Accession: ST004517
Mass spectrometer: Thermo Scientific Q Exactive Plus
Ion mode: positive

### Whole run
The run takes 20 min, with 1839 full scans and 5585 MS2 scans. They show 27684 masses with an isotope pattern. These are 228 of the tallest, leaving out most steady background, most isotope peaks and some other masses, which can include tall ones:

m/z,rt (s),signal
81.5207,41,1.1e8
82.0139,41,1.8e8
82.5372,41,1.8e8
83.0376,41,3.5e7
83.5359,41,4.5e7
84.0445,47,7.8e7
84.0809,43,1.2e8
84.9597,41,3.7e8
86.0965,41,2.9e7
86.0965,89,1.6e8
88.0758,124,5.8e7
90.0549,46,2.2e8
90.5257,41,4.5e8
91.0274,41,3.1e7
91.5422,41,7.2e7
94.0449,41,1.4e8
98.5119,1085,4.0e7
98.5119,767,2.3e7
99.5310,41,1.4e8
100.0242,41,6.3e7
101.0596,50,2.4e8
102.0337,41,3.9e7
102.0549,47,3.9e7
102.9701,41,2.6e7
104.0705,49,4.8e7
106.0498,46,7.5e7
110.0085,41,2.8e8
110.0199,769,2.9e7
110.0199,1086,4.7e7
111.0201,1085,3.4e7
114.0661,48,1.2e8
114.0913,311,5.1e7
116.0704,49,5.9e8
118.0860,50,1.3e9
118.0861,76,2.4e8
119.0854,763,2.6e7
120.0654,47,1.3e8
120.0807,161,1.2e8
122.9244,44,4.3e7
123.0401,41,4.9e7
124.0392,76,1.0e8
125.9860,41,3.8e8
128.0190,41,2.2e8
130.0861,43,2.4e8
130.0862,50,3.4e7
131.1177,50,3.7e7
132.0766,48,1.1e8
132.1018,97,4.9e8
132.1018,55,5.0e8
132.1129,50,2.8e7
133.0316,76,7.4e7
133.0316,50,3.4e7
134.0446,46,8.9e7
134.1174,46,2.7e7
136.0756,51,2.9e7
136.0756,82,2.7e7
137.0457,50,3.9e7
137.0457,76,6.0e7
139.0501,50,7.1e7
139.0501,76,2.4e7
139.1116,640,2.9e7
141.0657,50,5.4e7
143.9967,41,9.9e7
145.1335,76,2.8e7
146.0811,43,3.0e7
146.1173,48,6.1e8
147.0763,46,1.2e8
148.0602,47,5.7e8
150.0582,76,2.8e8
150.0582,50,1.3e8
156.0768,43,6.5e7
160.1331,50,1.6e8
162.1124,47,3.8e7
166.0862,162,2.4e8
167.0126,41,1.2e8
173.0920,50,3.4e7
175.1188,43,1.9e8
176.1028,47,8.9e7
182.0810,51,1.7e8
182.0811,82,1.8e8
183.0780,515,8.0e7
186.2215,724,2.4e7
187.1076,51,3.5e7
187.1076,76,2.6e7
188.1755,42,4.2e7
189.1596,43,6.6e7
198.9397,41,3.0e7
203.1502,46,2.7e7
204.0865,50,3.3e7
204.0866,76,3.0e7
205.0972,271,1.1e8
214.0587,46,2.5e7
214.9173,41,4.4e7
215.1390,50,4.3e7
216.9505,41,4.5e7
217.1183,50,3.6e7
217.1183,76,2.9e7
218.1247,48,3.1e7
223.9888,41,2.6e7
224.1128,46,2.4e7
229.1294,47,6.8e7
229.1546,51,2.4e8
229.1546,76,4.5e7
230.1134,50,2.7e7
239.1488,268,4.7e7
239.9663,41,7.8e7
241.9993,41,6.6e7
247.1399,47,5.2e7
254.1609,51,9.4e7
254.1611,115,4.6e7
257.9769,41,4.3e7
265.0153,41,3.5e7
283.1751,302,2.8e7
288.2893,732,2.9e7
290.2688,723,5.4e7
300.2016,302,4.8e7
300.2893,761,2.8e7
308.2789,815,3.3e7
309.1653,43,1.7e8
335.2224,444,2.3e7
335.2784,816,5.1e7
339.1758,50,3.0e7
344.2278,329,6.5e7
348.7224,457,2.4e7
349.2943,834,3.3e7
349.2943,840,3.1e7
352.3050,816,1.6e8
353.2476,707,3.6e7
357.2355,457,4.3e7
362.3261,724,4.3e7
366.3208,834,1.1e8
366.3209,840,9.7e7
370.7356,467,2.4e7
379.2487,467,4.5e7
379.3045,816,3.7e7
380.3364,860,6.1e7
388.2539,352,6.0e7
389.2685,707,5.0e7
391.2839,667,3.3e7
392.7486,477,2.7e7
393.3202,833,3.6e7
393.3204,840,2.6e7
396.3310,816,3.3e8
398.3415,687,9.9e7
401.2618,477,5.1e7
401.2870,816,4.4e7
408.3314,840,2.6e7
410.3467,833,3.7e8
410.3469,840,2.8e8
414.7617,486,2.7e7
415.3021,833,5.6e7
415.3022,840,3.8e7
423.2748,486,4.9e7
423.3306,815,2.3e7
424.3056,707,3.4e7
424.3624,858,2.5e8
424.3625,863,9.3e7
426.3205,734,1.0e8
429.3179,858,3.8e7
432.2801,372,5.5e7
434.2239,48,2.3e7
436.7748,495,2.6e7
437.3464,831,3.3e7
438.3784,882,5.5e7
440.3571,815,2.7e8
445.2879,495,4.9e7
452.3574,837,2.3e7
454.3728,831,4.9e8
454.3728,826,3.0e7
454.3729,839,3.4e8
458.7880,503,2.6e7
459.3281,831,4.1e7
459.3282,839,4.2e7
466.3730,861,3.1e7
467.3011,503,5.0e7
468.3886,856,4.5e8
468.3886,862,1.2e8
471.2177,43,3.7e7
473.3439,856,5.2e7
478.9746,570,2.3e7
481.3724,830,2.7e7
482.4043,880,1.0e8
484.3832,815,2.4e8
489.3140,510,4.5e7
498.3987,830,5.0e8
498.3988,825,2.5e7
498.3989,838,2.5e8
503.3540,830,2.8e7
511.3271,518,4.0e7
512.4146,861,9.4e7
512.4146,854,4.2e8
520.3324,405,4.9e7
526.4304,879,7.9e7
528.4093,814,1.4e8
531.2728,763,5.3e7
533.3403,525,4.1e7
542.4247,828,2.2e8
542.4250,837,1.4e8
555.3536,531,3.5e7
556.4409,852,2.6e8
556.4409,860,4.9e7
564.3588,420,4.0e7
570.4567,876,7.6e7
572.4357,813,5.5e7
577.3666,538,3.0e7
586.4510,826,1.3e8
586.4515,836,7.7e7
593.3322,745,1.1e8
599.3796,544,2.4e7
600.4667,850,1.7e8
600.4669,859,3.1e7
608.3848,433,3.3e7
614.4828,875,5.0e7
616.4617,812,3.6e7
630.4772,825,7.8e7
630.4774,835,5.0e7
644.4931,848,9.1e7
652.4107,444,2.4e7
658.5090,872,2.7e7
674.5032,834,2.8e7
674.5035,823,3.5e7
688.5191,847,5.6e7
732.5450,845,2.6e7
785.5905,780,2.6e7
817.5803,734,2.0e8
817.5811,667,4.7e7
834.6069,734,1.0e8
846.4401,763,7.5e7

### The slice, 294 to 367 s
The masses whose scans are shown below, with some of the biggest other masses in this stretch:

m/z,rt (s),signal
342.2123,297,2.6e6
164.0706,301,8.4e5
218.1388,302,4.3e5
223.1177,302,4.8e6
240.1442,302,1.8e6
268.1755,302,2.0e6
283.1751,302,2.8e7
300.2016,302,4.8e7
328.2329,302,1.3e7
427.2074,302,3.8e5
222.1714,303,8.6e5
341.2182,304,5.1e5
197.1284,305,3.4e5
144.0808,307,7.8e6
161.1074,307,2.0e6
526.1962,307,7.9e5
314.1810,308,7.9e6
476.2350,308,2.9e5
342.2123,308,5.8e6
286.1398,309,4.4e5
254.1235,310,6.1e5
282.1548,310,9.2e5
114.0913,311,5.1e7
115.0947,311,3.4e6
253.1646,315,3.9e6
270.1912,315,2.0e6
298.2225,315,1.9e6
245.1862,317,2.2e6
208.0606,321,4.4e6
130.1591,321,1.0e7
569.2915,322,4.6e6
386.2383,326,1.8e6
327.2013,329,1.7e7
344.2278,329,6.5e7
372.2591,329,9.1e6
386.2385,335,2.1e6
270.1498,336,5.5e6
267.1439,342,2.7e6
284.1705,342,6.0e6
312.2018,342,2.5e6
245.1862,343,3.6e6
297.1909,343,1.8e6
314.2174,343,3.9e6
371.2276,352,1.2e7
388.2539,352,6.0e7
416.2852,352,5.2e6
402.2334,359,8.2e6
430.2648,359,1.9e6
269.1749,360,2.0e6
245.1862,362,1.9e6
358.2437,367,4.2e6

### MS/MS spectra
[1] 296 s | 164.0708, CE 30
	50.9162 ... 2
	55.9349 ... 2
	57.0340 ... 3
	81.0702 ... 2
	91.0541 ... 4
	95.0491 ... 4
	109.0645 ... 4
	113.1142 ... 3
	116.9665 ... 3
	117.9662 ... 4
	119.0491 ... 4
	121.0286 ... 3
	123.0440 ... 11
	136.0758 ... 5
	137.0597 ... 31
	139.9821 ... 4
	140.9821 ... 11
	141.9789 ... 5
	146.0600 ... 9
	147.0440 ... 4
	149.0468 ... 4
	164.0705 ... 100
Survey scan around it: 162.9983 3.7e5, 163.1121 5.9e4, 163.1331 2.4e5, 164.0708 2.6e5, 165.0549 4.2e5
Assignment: Ion formula C9H10NO2+; adduct and structure open. (p = 0.94).
Peak formulas, by exact mass:
  57.0340 = C3H5O+ loss of C6H5NO
  81.0702 = C6H9+ loss of C3HNO2
  91.0541 = C7H7+ loss of C2H3NO2
  95.0491 = C6H7O+ loss of C3H3NO
  109.0645 = C7H9O+ loss of C2HNO
  119.0491 = C8H7O+ loss of CH3NO
  121.0286 = C7H5O2+ loss of C2H5N
  123.0440 = C7H7O2+ loss of C2H3N
  136.0758 = C8H10NO+ loss of CO
  137.0597 = C8H9O2+ loss of HCN
  146.0600 = C9H8NO+ loss of H2O
  147.0440 = C9H7O2+ loss of NH3
  149.0468 = C8H7NO2+•
  164.0705 = C9H10NO2+ (precursor)

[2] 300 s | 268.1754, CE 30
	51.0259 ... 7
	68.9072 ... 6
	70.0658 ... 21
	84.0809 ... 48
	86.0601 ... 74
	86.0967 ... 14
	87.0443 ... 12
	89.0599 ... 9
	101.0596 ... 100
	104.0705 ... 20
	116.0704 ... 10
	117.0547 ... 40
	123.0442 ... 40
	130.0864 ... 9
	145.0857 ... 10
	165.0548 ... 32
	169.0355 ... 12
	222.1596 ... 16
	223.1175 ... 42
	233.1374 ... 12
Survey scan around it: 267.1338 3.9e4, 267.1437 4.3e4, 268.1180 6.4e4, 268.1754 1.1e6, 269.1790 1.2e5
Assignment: Ion formula C11H26NO6+; adduct and structure open. (p = 0.93).
Peak formulas, by exact mass:
  87.0443 = C4H7O2+
  89.0599 = C4H9O2+ loss of C7H17NO4
  101.0596 = C5H9O2+
  117.0547 = C5H9O3+
  123.0442 = C7H7O2+
  145.0857 = C7H13O3+
  223.1175 = C9H19O6+ loss of C2H7N
  233.1374 = C11H21O5+ loss of H2O + NH3

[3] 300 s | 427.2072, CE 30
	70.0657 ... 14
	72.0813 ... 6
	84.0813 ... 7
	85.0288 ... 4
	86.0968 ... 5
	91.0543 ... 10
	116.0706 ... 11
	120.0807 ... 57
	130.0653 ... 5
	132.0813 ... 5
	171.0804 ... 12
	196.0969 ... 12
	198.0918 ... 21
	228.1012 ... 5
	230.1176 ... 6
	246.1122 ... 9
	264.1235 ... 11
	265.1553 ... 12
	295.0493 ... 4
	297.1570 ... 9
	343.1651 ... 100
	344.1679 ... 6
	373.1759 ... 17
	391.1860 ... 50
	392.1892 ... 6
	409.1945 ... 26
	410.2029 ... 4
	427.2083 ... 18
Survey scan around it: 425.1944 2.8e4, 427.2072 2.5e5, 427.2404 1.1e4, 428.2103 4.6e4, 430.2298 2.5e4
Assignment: Likely formula C20H30N2O8 ([M+H]+, ion C20H31N2O8+). (p = 0.98). Likely class: Carboxylic acids and derivatives.
Peak formulas, by exact mass:
  70.0657 = C4H8N+
  72.0813 = C4H10N+
  84.0813 = C5H10N+
  85.0288 = C4H5O2+
  86.0968 = C5H12N+
  91.0543 = C7H7+
  116.0706 = C5H10NO2+
  120.0807 = C8H10N+
  130.0653 = C9H8N+
  132.0813 = C9H10N+
  171.0804 = C12H11O+
  196.0969 = C10H14NO3+
  198.0918 = C13H12NO+
  228.1012 = C14H14NO2+
  230.1176 = C14H16NO2+ loss of C6H15NO6
  246.1122 = C14H16NO3+ loss of C6H15NO5
  264.1235 = C14H18NO4+ loss of C6H13NO4
  265.1553 = C14H21N2O3+ loss of C6H10O5
  343.1651 = C19H23N2O4+
  373.1759 = C20H25N2O5+ loss of 3 H2O
  391.1860 = C20H27N2O6+ loss of 2 H2O
  427.2083 = C20H31N2O8+ (precursor)
Chance of each structure for C20H30N2O8 [M+H]+:
  CC(C)C(NC(=O)C(Cc1ccccc1)NCC(=O)C(O)C(O)C(O)CO)C(=O)O (in silico): 0.13
  not listed: 0.87

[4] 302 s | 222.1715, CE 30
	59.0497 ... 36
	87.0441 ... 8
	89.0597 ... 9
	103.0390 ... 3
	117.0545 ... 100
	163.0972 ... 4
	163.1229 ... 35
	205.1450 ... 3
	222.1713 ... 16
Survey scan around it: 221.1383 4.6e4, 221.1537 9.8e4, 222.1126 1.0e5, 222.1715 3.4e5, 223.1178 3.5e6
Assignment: Best ion formula, uncertain: C11H20N5+. This spectrum alone may not be enough to confirm it. Some main peaks are unassigned, so the spectrum may be mixed.

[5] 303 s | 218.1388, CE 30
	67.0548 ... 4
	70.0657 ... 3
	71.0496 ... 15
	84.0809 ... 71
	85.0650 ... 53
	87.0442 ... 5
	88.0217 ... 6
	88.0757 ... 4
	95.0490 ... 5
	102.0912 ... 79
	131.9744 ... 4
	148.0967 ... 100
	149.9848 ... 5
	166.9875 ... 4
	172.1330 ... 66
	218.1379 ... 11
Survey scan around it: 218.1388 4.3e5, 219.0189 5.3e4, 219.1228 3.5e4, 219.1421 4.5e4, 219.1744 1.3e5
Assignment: Ion formula C10H20NO4+; adduct and structure open. (p = 1.00). Likely class: Carboxylic acids and derivatives.
Peak formulas, by exact mass:
  67.0548 = C5H7+ loss of C5H13NO4
  71.0496 = C4H7O+ loss of C6H13NO3
  84.0809 = C5H10N+ loss of C5H10O4
  85.0650 = C5H9O+ loss of C5H11NO3
  87.0442 = C4H7O2+ loss of C6H13NO2
  88.0757 = C4H10NO+ loss of C6H10O3
  95.0490 = C6H7O+
  102.0912 = C5H12NO+ loss of C5H8O3
  148.0967 = C6H14NO3+ loss of C4H6O
  172.1330 = C9H18NO2+ loss of CH2O2
  218.1379 = C10H20NO4+ (precursor)

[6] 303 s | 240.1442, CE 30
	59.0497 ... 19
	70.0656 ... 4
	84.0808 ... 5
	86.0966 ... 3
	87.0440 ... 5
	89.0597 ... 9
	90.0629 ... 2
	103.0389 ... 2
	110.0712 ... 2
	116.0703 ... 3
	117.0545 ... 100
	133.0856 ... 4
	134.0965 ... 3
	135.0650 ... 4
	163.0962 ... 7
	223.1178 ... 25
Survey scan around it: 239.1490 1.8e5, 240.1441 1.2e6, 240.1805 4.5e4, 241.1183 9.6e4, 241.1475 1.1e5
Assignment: Ion formula C9H22NO6+; adduct and structure open. (p = 1.00). Likely class: Carboxylic acids and derivatives.
Peak formulas, by exact mass:
  59.0497 = C3H7O+ loss of C6H15NO5
  87.0440 = C4H7O2+
  89.0597 = C4H9O2+ loss of C5H13NO4
  117.0545 = C5H9O3+
  163.0962 = C7H15O4+ loss of C2H7NO2
  223.1178 = C9H19O6+ loss of NH3

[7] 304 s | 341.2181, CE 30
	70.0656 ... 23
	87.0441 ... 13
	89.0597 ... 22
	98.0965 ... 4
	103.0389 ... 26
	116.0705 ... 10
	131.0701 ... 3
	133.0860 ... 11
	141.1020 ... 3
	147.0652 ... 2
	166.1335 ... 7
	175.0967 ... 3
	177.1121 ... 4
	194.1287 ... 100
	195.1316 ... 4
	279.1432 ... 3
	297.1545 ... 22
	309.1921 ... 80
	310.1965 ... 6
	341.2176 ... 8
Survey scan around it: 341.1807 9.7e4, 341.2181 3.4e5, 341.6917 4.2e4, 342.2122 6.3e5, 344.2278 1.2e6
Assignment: Best ion formula, uncertain: C16H29N4O4+. (p = 0.55).
Peak formulas, by exact mass:
  70.0656 = C4H8N+
  87.0441 = C4H7O2+
  103.0389 = C4H7O3+
  116.0705 = C5H10NO2+
  166.1335 = C9H16N3+ loss of C7H13NO4
  194.1287 = C10H16N3O+ loss of C6H13NO3
  297.1545 = C13H21N4O4+ loss of C3H8
  309.1921 = C15H25N4O3+ loss of CH4O
  341.2176 = C16H29N4O4+ (precursor)

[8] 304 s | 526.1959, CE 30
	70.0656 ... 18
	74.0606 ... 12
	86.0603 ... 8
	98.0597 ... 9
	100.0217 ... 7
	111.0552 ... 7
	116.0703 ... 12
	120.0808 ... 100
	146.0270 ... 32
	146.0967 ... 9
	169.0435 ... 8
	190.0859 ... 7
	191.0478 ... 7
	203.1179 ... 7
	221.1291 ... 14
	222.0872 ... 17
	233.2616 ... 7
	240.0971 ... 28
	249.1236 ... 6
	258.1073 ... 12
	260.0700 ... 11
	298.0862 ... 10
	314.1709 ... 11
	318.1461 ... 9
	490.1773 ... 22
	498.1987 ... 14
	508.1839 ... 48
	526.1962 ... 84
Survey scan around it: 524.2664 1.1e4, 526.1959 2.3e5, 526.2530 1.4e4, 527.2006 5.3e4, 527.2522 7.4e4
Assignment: Formula candidates: C23H25FN9O5+, score 0.87; C22H32N5O8S+, score 0.12. If right, neutral C23H24FN9O5, [M+H]+. Assuming C23H25FN9O5+: fragments: 508.1839 C23H23FN9O4+, 498.1987 C22H25FN9O4+, 222.0872 C10H12N3O3+, 203.1179 C12H15N2O+, 191.0478 C7H4FN6+, 190.0859 C11H12NO2+, 120.0808 C8H10N+, 116.0703 C5H10NO2+, 111.0552 C5H7N2O+, 98.0597 C5H8NO+, 86.0603 C4H8NO+, 74.0606 C3H8NO+, 70.0656 C4H8N+. Precursor loses H2O to 508.1839.

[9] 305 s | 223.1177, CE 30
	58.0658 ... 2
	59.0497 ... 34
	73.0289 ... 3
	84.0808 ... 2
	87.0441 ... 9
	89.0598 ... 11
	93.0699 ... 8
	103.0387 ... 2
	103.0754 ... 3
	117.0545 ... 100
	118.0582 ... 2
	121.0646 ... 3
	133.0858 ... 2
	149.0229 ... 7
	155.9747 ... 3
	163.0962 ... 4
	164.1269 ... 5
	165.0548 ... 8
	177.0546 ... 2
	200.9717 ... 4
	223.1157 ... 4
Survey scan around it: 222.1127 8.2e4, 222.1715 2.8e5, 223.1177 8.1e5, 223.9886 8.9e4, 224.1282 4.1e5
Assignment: Likely formula C9H18O6 ([M+H]+, ion C9H19O6+). (p = 0.99).
Peak formulas, by exact mass:
  59.0497 = C3H7O+ loss of C6H12O5
  87.0441 = C4H7O2+ loss of C5H12O4
  89.0598 = C4H9O2+ loss of C5H10O4
  93.0699 = C7H9+
  117.0545 = C5H9O3+ loss of C4H10O3
  163.0962 = C7H15O4+ loss of C2H4O2
  223.1157 = C9H19O6+ (precursor)
Chance of each structure for C9H18O6 [M+H]+:
  methyl 2-[2-[2-(2-hydroxyethoxy)ethoxy]ethoxy]acetate, COC(=O)COCCOCCOCCO: 0.09
  2-[2-(2-hydroxyethoxy)ethoxy]ethyl 2-methoxyacetate, COCC(=O)OCCOCCOCCO: 0.04
  not listed: 0.87

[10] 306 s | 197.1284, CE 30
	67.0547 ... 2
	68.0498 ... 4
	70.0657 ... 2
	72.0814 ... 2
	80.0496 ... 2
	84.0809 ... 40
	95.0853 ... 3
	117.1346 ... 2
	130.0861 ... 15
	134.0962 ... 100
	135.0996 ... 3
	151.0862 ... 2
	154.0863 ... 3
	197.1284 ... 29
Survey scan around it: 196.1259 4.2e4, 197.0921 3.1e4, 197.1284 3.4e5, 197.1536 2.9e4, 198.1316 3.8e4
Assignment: Ion formula C10H17N2O2+; adduct and structure open. (p = 1.00). Likely class: Carboxylic acids and derivatives.
Peak formulas, by exact mass:
  84.0809 = C5H10N+ loss of C5H7NO2
  130.0861 = C6H12NO2+ loss of C4H5N
  134.0962 = C9H12N+ loss of CH5NO2
  197.1284 = C10H17N2O2+ (precursor)

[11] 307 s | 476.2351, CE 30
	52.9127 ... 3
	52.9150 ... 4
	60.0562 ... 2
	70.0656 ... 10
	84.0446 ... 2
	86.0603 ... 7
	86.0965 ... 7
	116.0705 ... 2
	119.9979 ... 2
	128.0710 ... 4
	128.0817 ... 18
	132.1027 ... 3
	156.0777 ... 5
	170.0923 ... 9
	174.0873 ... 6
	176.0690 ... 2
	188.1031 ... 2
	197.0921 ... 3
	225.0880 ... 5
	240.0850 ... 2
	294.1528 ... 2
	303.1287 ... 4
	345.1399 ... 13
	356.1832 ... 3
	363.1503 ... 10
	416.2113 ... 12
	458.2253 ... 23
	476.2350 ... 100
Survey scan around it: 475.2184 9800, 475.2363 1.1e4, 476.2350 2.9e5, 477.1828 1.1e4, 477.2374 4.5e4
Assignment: Formula candidates: C19H34N5O9+, score 0.18. Precursor loses H2O to 458.2253. Low-mass fragments fit 174.0873 C6H12N3O3+, 170.0923 C7H12N3O2+, 128.0817 C5H10N3O+, 128.0710 C6H10NO2+, 116.0705 C5H10NO2+, 86.0965 C5H12N+, 86.0603 C4H8NO+, 84.0446 C4H6NO+, 70.0656 C4H8N+.

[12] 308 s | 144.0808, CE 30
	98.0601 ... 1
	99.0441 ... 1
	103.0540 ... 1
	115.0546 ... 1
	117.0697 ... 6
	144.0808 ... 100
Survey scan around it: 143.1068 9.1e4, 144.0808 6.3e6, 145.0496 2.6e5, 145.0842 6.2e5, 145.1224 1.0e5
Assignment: Ion formula C10H10N+; adduct and structure open. (p = 1.00).
Peak formulas, by exact mass:
  103.0540 = C8H7+ loss of C2H3N
  115.0546 = C9H7+ loss of CH3N
  117.0697 = C9H9+ loss of HCN
  144.0808 = C10H10N+ (precursor)

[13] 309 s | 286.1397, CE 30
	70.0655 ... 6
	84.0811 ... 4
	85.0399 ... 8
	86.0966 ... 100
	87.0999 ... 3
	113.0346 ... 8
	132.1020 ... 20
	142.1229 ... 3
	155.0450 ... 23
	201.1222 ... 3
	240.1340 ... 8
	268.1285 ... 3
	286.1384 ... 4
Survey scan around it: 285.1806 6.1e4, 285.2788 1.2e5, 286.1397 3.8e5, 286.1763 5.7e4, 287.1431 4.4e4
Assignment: Likely formula C12H19N3O5 ([M+H]+, ion C12H20N3O5+). (p = 0.93). Likely class: Carboxylic acids and derivatives.
Peak formulas, by exact mass:
  70.0655 = C4H8N+
  84.0811 = C5H10N+
  85.0399 = C3H5N2O+
  86.0966 = C5H12N+
  113.0346 = C4H5N2O2+ loss of C8H15NO3
  132.1020 = C6H14NO2+ loss of C6H6N2O3
  155.0450 = C6H7N2O3+ loss of C6H13NO2
  240.1340 = C11H18N3O3+ loss of CH2O2
  286.1384 = C12H20N3O5+ (precursor)
Chance of each structure for C12H19N3O5 [M+H]+:
  CC(C)CC(NC(=O)CCC1NC(=O)NC1=O)C(=O)O: 0.26
  not listed: 0.74

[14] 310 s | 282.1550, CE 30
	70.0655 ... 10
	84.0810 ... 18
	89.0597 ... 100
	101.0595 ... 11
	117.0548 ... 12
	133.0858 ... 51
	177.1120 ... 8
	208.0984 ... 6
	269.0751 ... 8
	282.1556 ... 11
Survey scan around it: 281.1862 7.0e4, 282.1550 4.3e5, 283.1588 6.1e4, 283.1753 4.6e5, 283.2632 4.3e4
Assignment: Likely formula C11H23NO7 ([M+H]+, ion C11H24NO7+). (p = 0.74).
Peak formulas, by exact mass:
  70.0655 = C4H8N+
  84.0810 = C5H10N+ loss of C6H14O7
  89.0597 = C4H9O2+ loss of C7H15NO5
  101.0595 = C5H9O2+ loss of C6H15NO5
  117.0548 = C5H9O3+ loss of C6H15NO4
  177.1120 = C8H17O4+ loss of C3H7NO3
  282.1556 = C11H24NO7+ (precursor)
Chance of each structure for C11H23NO7 [M+H]+:
  NC(=O)OCCOCCOCCOCCOCCO: 0.19
  not listed: 0.81

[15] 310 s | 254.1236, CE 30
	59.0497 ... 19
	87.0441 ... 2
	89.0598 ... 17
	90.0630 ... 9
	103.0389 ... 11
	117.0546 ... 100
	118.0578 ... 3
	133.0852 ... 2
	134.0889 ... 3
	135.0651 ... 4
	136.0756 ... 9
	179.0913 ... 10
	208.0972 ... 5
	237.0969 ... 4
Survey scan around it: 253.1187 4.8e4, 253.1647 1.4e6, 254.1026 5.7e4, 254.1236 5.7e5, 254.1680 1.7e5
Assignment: Ion formula C9H20NO7+; adduct and structure open. (p = 1.00). Likely class: Carboxylic acids and derivatives.
Peak formulas, by exact mass:
  59.0497 = C3H7O+ loss of C6H13NO6
  89.0598 = C4H9O2+ loss of C5H11NO5
  103.0389 = C4H7O3+ loss of C5H13NO4
  117.0546 = C5H9O3+ loss of C4H11NO4
  179.0913 = C7H15O5+ loss of C2H5NO2
  237.0969 = C9H17O7+ loss of NH3

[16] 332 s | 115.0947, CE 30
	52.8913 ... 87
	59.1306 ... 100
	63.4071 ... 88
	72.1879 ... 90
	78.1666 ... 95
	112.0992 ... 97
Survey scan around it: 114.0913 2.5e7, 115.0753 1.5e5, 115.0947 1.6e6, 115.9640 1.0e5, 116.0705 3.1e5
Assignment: Best ion formula, uncertain: C6H12NO+. The selected precursor is its M+1 isotope peak.

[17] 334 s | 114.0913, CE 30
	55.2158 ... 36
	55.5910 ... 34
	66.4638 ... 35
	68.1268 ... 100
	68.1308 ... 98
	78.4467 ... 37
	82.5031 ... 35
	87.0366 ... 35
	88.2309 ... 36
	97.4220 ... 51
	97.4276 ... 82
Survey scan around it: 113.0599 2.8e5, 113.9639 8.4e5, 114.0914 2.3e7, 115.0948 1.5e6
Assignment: Best ion formula, uncertain: C6H12NO+. A better scan would help confirm this. Some main peaks are unassigned, so the spectrum may be mixed.

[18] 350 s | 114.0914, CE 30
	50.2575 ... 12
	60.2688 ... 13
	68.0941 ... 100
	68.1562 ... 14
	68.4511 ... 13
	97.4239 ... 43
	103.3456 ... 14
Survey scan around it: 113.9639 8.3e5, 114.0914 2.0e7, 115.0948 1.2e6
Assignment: Ion formula C6H12NO+; adduct and structure open. This ion alone may not settle the call. Some main peaks are unassigned, so the spectrum may be mixed.

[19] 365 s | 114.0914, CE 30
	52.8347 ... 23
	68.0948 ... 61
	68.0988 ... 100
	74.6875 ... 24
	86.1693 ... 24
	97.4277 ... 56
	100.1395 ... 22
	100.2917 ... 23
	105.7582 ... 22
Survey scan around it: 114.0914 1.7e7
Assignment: Best ion formula, uncertain: C6H12NO+. A better scan would help confirm this. Some main peaks are unassigned, so the spectrum may be mixed.

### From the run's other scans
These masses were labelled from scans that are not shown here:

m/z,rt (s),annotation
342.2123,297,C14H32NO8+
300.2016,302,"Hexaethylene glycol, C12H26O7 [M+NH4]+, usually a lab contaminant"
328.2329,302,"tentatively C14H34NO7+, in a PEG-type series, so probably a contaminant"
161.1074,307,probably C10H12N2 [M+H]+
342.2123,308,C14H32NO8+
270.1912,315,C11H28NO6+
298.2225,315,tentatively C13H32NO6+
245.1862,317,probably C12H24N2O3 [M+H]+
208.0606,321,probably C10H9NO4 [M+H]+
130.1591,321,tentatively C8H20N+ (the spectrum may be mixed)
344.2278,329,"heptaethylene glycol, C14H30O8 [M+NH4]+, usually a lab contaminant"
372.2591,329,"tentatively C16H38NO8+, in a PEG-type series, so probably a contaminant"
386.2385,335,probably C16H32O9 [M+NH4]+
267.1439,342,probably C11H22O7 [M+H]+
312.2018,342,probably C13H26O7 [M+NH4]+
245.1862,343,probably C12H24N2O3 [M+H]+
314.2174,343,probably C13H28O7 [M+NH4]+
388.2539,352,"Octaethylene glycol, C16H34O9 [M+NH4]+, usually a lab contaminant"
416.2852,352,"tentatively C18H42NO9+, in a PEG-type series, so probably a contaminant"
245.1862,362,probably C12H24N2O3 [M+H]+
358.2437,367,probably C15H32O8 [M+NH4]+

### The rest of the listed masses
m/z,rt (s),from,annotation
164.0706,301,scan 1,C9H10NO2+
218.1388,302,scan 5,C10H20NO4+
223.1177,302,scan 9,probably C9H18O6 [M+H]+
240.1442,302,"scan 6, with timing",probably [M+NH4]+ of the molecule that gives 223.1177 (C9H18O6)
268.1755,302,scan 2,C11H26NO6+
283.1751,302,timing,"probably [M+H]+ of the molecule that gives 300.2016 (Hexaethylene glycol), usually a lab contaminant"
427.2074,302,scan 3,probably C20H30N2O8 [M+H]+
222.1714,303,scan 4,tentatively C11H20N5+ (the spectrum may be mixed)
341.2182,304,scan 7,tentatively C16H29N4O4+
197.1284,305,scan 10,C10H17N2O2+
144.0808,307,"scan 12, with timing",probably [M+H-NH3]+ of the molecule that gives 161.1074 (C10H12N2)
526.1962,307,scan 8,unlabelled
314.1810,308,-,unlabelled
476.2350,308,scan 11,unlabelled
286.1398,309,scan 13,probably C12H19N3O5 [M+H]+
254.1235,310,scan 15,C9H20NO7+
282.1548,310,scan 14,probably C11H23NO7 [M+H]+
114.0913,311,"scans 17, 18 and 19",tentatively C6H12NO+ (the spectrum may be mixed)
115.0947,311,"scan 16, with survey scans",probably an isotope peak of 114.0913
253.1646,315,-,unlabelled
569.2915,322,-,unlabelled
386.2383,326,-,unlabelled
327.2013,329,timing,"probably [M+H]+ of the molecule that gives 344.2278 (heptaethylene glycol), usually a lab contaminant"
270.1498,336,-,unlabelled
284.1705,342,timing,probably [M+NH4]+ of the molecule that gives 267.1439 (C11H22O7)
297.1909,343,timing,probably [M+H]+ of the molecule that gives 314.2174 (C13H28O7)
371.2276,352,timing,"probably [M+H]+ of the molecule that gives 388.2539 (Octaethylene glycol), usually a lab contaminant"
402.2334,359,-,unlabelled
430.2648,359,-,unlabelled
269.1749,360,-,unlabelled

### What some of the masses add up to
- At 302 s, 2 masses probably come from one molecule, Hexaethylene glycol (C12H26O7), usually a lab contaminant: 300.2016 [M+NH4]+ and 283.1751 [M+H]+.
- At 302 s, 2 masses probably come from one molecule, C9H18O6: 223.1177 [M+H]+ and 240.1442 [M+NH4]+.
- At 307 s, 2 masses probably come from one molecule, C10H12N2: 161.1074 [M+H]+ and 144.0808 [M+H-NH3]+.
- At 329 s, 2 masses probably come from one molecule, heptaethylene glycol (C14H30O8), usually a lab contaminant: 344.2278 [M+NH4]+ and 327.2013 [M+H]+.
- At 342 s, 2 masses probably come from one molecule, C11H22O7: 267.1439 [M+H]+ and 284.1705 [M+NH4]+.
- At 343 s, 2 masses probably come from one molecule, C13H28O7: 314.2174 [M+NH4]+ and 297.1909 [M+H]+.
- At 352 s, 2 masses probably come from one molecule, Octaethylene glycol (C16H34O9), usually a lab contaminant: 388.2539 [M+NH4]+ and 371.2276 [M+H]+.